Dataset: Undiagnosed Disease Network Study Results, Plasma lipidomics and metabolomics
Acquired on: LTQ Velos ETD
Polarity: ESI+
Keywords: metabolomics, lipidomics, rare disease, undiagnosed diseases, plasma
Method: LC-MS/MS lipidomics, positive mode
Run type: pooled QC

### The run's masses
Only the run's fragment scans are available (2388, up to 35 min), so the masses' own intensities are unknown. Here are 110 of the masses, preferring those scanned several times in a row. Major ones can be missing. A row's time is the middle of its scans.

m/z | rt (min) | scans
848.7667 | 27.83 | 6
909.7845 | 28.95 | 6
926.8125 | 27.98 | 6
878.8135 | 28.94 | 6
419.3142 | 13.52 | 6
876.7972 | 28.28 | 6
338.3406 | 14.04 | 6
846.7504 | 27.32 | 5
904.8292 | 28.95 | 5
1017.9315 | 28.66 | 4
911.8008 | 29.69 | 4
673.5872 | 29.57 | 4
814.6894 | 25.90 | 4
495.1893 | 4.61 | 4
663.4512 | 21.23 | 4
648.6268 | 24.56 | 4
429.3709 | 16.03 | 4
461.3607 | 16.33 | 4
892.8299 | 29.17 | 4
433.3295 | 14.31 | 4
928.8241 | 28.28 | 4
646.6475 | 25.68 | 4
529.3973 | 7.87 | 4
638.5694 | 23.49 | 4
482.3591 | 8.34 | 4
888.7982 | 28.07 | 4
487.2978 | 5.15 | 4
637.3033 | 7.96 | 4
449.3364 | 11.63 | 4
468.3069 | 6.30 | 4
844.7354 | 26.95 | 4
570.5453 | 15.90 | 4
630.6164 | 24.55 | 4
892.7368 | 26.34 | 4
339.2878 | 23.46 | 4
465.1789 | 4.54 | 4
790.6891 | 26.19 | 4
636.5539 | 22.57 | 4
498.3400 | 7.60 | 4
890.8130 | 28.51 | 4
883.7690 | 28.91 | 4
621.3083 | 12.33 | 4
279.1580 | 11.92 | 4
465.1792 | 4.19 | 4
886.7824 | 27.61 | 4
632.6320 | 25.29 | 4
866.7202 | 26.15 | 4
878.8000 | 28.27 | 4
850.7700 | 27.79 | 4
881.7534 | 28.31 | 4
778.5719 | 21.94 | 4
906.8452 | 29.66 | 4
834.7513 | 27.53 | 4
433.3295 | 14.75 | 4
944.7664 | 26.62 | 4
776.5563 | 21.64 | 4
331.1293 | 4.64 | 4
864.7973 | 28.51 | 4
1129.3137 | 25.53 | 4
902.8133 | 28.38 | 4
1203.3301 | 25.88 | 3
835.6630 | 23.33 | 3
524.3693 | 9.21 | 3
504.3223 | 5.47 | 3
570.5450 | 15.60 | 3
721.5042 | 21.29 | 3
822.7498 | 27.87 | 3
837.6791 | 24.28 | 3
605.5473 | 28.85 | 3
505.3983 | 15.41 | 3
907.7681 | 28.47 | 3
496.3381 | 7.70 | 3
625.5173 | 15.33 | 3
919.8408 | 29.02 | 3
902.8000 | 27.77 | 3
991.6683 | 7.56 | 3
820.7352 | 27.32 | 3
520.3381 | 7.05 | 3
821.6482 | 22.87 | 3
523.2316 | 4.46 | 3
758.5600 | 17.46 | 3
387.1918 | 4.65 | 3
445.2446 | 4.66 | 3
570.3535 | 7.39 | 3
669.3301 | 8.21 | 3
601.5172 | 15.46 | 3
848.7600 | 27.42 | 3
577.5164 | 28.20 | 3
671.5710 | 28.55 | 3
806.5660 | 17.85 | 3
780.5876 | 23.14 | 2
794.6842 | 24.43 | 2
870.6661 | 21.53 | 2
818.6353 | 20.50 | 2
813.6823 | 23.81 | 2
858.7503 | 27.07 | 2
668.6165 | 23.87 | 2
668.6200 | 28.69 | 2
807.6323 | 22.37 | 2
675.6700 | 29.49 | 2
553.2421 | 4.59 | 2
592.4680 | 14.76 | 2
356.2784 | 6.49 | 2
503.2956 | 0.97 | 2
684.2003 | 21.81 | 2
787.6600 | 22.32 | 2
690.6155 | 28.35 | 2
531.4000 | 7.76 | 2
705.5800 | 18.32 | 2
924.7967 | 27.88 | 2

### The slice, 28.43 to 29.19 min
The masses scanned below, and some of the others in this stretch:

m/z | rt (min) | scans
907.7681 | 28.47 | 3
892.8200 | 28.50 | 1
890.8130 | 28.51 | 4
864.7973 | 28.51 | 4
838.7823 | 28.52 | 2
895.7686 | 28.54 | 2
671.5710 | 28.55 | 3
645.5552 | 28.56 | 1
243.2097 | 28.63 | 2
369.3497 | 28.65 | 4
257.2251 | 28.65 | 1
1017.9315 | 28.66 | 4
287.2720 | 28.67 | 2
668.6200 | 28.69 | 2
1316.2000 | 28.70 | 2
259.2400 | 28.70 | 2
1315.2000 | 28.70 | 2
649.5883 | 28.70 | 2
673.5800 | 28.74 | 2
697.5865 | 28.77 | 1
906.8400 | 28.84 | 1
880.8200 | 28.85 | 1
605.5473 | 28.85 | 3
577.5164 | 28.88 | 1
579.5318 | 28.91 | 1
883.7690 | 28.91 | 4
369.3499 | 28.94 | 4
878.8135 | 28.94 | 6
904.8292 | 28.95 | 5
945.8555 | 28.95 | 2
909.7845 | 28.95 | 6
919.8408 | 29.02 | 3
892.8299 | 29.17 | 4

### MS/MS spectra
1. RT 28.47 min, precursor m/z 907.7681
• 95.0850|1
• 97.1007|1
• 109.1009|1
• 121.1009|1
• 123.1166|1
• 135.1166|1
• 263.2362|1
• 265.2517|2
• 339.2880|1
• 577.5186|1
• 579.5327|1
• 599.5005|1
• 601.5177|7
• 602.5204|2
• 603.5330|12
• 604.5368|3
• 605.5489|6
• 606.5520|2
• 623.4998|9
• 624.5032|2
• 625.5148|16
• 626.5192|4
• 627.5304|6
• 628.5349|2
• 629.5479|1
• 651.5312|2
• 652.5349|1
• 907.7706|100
Likely formula C57H104O6 ([M+Na]+, ion C57H104NaO6+). Confidence 0.98. Class: Glycerolipids.
Peak assignments: 907.7706: C57H104NaO6+ precursor; 651.5312: C41H72NaO4+; 627.5304: C39H72NaO4+; 625.5148: C39H70NaO4+; 623.4998: C39H68NaO4+; 605.5489: C39H73O4+; 603.5330: C39H71O4+; 601.5177: C39H69O4+; 577.5186: C37H69O4+; 339.2880: C21H39O3+; 265.2517: C18H33O+; 135.1166: C10H15+; 123.1166: C9H15+; 109.1009: C8H13+; 97.1007: C7H13+; 95.0850: C7H11+

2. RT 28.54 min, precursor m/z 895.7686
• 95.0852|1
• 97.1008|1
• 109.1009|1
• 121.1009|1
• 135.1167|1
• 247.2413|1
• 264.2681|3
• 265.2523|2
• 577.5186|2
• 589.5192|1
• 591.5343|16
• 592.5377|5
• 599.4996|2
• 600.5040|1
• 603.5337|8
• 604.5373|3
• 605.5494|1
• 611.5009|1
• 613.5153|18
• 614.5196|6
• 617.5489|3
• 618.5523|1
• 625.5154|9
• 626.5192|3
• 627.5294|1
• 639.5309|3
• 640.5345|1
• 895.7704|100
Likely formula C56H104O6 ([M+Na]+, ion C56H104NaO6+). Confidence 0.99.
Peak assignments: 895.7704: C56H104NaO6+ precursor; 639.5309: C40H72NaO4+; 627.5294: C39H72NaO4+; 625.5154: C39H70NaO4+; 617.5489: C40H73O4+; 611.5009: C38H68NaO4+; 605.5494: C39H73O4+; 603.5337: C39H71O4+; 591.5343: C38H71O4+; 589.5192: C38H69O4+; 577.5186: C37H69O4+; 265.2523: C18H33O+; 135.1167: C10H15+; 121.1009: C9H13+; 109.1009: C8H13+; 95.0852: C7H11+

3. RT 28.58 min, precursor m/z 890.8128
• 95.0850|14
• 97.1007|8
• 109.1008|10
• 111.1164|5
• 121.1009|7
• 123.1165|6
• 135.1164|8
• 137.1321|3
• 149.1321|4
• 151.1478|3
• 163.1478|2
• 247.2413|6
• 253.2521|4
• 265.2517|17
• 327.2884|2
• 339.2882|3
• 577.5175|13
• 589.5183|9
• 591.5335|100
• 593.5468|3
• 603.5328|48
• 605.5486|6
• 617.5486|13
Elutes with scan 2, and the two masses fit one molecule, C56H104O6, as [M+Na]+ there and [M+NH4]+ here. [M+NH4]+ of TG 53:2, C56H104O6 (rule-based lipid annotation). Only the total of carbons and double bonds is known.
Peak assignments: 617.5486: C40H73O4+; 605.5486: C39H73O4+; 603.5328: C39H71O4+; 591.5335: C38H71O4+; 589.5183: C38H69O4+; 577.5175: C37H69O4+; 265.2517: C18H33O+; 247.2413: C18H31+; 135.1164: C10H15+; 123.1165: C9H15+; 121.1009: C9H13+; 111.1164: C8H15+; 109.1008: C8H13+; 97.1007: C7H13+; 95.0850: C7H11+

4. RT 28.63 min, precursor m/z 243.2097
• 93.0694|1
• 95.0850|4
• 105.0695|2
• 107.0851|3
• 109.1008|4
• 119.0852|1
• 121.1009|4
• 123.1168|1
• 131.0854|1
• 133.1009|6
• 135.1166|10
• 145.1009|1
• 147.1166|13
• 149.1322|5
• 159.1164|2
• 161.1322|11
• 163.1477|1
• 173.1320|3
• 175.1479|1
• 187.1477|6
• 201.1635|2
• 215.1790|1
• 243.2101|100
The ion is C18H27+. Confidence 1.00.
Peak assignments: 243.2101: C18H27+ precursor; 215.1790: C16H23+ loss of C2H4; 201.1635: C15H21+ loss of C3H6; 187.1477: C14H19+ loss of C4H8; 175.1479: C13H19+ loss of C5H8; 173.1320: C13H17+ loss of C5H10; 163.1477: C12H19+ loss of C6H8; 161.1322: C12H17+ loss of C6H10; 159.1164: C12H15+ loss of C6H12; 149.1322: C11H17+ loss of C7H10; 147.1166: C11H15+ loss of C7H12; 145.1009: C11H13+ loss of C7H14; 135.1166: C10H15+; 133.1009: C10H13+; 131.0854: C10H11+; 123.1168: C9H15+; 121.1009: C9H13+; 119.0852: C9H11+; 109.1008: C8H13+; 107.0851: C8H11+; 105.0695: C8H9+; 95.0850: C7H11+; 93.0694: C7H9+

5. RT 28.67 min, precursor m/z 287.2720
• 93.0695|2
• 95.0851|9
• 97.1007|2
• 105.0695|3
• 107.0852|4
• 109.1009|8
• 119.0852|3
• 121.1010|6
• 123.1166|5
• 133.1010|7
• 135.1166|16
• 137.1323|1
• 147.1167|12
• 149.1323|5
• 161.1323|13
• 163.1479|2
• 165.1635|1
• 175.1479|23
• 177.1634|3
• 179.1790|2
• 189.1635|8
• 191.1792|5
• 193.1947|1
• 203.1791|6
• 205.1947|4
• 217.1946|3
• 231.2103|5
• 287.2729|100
The ion is C21H35+. Confidence 0.99.
Peak assignments: 287.2729: C21H35+ precursor; 231.2103: C17H27+ loss of C4H8; 217.1946: C16H25+ loss of C5H10; 205.1947: C15H25+ loss of C6H10; 203.1791: C15H23+ loss of C6H12; 193.1947: C14H25+ loss of C7H10; 191.1792: C14H23+ loss of C7H12; 189.1635: C14H21+ loss of C7H14; 179.1790: C13H23+; 177.1634: C13H21+; 175.1479: C13H19+; 165.1635: C12H21+; 163.1479: C12H19+; 161.1323: C12H17+; 149.1323: C11H17+; 147.1167: C11H15+; 137.1323: C10H17+; 135.1166: C10H15+; 133.1010: C10H13+; 123.1166: C9H15+; 121.1010: C9H13+; 119.0852: C9H11+; 109.1009: C8H13+; 107.0852: C8H11+; 105.0695: C8H9+; 97.1007: C7H13+; 95.0851: C7H11+; 93.0695: C7H9+

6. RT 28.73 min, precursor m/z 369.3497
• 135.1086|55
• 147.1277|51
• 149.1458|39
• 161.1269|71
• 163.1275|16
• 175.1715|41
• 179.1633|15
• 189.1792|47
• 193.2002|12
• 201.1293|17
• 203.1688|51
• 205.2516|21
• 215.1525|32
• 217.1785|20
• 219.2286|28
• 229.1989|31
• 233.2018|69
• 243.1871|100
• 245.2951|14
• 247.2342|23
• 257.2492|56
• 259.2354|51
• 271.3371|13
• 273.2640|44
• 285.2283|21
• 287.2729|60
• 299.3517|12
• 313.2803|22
The ion is C27H45+. This scan alone may not settle the call. Much of the strong signal is not assigned to this ion.

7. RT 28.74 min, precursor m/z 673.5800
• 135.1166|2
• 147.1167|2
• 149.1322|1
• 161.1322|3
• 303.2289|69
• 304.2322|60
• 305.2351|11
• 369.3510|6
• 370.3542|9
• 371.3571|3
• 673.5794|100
Tentative composition C45H76NaO2+. What was isolated is the M+2 isotope of that ion.

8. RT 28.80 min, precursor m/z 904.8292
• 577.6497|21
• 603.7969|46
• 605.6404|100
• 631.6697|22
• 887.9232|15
Tentative composition C57H110NO6+. This scan alone may not settle the call.

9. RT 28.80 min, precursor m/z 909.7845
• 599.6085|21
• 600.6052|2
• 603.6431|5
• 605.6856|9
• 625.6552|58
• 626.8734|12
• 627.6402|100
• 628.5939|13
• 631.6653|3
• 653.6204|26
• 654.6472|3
Likely formula C57H106O6 ([M+Na]+, ion C57H106NaO6+). This scan alone may not settle the call. Confidence 0.89.
Peak assignments: 603.6431: C42H83O+

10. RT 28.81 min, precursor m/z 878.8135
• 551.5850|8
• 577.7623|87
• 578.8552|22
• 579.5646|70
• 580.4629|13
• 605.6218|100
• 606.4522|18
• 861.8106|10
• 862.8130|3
Tentative composition C55H108NO6+. This scan alone may not settle the call.

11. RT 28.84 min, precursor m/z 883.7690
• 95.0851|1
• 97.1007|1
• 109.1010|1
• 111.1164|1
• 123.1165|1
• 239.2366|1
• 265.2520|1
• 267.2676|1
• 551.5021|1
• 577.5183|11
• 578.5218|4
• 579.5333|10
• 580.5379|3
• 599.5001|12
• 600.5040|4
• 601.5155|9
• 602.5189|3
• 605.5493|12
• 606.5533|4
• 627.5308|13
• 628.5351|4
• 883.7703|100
Likely formula C55H104O6 ([M+Na]+, ion C55H104NaO6+). Confidence 0.99. Class: Glycerolipids.
Peak assignments: 883.7703: C55H104NaO6+ precursor; 627.5308: C39H72NaO4+; 605.5493: C39H73O4+; 599.5001: C37H68NaO4+; 579.5333: C37H71O4+; 577.5183: C37H69O4+; 551.5021: C35H67O4+; 267.2676: C18H35O+; 265.2520: C18H33O+; 239.2366: C16H31O+; 123.1165: C9H15+; 111.1164: C8H15+; 109.1010: C8H13+; 97.1007: C7H13+; 95.0851: C7H11+

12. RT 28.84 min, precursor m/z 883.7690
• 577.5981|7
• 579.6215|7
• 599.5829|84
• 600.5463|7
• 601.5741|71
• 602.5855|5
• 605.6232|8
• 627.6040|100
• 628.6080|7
Likely formula C55H104O6 ([M+Na]+, ion C55H104NaO6+). This scan alone may not settle the call. Confidence 0.91.
Peak assignments: 605.6232: C41H81O2+; 601.5741: C37H77O5+

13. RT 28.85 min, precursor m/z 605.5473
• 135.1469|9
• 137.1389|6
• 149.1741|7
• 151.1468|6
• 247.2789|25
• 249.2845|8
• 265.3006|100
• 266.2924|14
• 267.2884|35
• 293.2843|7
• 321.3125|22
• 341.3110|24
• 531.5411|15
Tentative composition C39H73O4+. This scan alone may not settle the call.

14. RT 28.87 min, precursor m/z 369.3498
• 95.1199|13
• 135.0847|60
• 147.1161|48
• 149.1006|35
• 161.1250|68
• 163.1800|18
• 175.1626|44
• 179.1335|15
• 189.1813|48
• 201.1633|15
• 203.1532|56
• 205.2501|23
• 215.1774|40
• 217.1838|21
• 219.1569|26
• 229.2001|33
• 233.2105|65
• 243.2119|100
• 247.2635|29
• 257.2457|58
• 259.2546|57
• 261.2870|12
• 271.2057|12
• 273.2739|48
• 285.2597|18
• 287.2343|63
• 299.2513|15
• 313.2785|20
Tentative composition C27H45+. This scan alone may not settle the call. Much of the strong signal is not assigned to this ion.

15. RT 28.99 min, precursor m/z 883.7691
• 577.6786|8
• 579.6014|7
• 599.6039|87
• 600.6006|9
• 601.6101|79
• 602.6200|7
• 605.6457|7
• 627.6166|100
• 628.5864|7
The ion is C55H104NaO6+. This scan alone may not settle the call.

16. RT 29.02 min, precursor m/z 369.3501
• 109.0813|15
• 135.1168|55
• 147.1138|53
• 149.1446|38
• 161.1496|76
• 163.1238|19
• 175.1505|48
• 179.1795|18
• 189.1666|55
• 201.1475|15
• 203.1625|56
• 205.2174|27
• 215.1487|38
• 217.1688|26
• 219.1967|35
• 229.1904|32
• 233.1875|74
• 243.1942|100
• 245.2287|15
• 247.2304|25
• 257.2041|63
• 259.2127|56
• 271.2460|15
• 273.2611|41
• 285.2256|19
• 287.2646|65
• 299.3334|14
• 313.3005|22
Tentative composition C27H45+. This scan alone may not settle the call. Much of the strong signal is not assigned to this ion.

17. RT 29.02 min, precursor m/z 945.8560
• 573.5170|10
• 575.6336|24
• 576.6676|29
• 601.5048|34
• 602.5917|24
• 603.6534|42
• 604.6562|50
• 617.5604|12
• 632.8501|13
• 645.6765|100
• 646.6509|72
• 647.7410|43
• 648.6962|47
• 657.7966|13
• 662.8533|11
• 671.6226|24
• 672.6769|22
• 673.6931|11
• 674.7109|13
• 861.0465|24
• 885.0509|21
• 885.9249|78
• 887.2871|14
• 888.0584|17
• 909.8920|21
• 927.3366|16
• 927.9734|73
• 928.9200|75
Tentative composition C59H113N2O6+. Another ion of the same compound would help confirm this.

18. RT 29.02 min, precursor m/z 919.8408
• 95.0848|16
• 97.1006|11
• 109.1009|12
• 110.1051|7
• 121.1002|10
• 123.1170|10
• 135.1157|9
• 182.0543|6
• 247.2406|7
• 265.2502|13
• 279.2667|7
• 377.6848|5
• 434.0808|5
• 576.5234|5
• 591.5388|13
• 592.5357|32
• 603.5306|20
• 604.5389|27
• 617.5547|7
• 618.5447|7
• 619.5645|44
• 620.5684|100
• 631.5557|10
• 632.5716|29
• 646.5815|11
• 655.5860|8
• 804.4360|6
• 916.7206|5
Tentative composition C57H111N2O6+. Another ion of the same compound would help confirm this. Confidence 0.75.
Peak assignments: 655.5860: C40H79O6+; 632.5716: C41H76O4+•; 619.5645: C40H75O4+; 618.5447: C39H72NO4+; 603.5306: C34H71N2O6+; 279.2667: C19H35O+; 247.2406: C18H31+; 135.1157: C10H15+; 123.1170: C9H15+; 121.1002: C9H13+; 109.1009: C8H13+; 97.1006: C7H13+; 95.0848: C7H11+

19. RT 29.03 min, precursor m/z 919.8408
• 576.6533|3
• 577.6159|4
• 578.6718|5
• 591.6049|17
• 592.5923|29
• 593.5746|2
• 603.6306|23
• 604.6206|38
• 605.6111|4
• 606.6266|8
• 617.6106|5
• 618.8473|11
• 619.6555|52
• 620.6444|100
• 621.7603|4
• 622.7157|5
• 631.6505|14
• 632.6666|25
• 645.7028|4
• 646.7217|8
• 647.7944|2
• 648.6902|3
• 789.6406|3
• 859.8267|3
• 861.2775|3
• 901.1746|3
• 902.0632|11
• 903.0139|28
Tentative composition C57H111N2O6+. Another ion of the same compound would help confirm this. Confidence 0.87.
Peak assignments: 646.7217: C45H92N+; 632.6666: C43H86NO+; 631.6505: C42H83N2O+; 591.6049: C40H79O2+

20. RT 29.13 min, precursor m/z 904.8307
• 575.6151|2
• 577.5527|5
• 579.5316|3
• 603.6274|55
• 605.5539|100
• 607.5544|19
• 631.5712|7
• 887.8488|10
This mass peaks at the same time as that of scan 9, and the two masses fit one molecule, C57H106O6, as [M+Na]+ there and [M+NH4]+ here. So this ion is probably C57H110NO6+.

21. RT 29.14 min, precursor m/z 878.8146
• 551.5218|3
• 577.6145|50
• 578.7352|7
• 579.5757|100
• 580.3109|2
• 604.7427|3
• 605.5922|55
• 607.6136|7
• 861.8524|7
This mass peaks at the same time as that of scan 11, and together they fit one molecule, C55H104O6, as [M+Na]+ there and [M+NH4]+ here. The ion is then C55H108NO6+.

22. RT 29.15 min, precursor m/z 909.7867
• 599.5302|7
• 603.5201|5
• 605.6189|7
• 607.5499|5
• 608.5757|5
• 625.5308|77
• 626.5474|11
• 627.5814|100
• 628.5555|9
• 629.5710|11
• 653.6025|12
The ion is C57H106NaO6+. Another ion of the same compound would help confirm this.

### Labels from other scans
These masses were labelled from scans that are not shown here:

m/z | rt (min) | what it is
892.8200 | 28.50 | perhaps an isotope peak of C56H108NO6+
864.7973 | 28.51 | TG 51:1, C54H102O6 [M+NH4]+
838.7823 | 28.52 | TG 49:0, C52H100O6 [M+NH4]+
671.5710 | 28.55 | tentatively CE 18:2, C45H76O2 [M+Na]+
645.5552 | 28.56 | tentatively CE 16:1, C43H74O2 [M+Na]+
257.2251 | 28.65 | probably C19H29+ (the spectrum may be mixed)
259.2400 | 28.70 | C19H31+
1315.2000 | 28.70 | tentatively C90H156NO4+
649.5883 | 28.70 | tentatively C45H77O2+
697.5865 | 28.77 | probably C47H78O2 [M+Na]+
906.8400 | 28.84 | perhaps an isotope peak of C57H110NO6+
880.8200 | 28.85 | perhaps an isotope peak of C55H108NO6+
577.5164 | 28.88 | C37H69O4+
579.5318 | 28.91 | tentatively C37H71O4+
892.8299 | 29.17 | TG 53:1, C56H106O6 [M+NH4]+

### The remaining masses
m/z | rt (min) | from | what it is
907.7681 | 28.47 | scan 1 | probably C57H104O6 [M+Na]+
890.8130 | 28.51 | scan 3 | TG 53:2, C56H104O6 [M+NH4]+
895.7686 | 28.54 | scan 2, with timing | probably [M+Na]+ of the molecule that gives 890.8130 (TG 53:2)
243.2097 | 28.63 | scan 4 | C18H27+
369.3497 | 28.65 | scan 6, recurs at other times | probably C27H45+ (the spectrum may be mixed) (perhaps background, or a peak's tail)
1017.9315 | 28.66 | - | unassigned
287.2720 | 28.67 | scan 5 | C21H35+
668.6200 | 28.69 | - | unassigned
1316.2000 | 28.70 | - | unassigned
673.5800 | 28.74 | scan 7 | perhaps an isotope peak of C45H76NaO2+
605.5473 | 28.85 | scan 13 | tentatively C39H73O4+
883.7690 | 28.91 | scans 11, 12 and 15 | probably C55H104O6 [M+Na]+
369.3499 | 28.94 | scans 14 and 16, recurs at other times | tentatively C27H45+ (the spectrum may be mixed) (perhaps background, or a peak's tail)
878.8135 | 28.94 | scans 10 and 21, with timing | probably [M+NH4]+ of the molecule that gives 883.7690 (C55H104O6)
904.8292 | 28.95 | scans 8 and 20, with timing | probably [M+NH4]+ of the molecule that gives 909.7845 (C57H106O6)
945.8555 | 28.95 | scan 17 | tentatively C59H113N2O6+
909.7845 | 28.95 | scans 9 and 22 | probably C57H106O6 [M+Na]+
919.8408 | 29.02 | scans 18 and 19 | tentatively C57H111N2O6+

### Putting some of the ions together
- At 28.51 min, 2 masses probably come from one molecule, TG 53:2 (C56H104O6): 890.8130 [M+NH4]+ and 895.7686 [M+Na]+.
- At 28.91 min, 2 masses probably come from one molecule, C55H104O6: 883.7690 [M+Na]+ and 878.8135 [M+NH4]+.
- At 28.95 min, 2 masses probably come from one molecule, C57H106O6: 909.7845 [M+Na]+ and 904.8292 [M+NH4]+.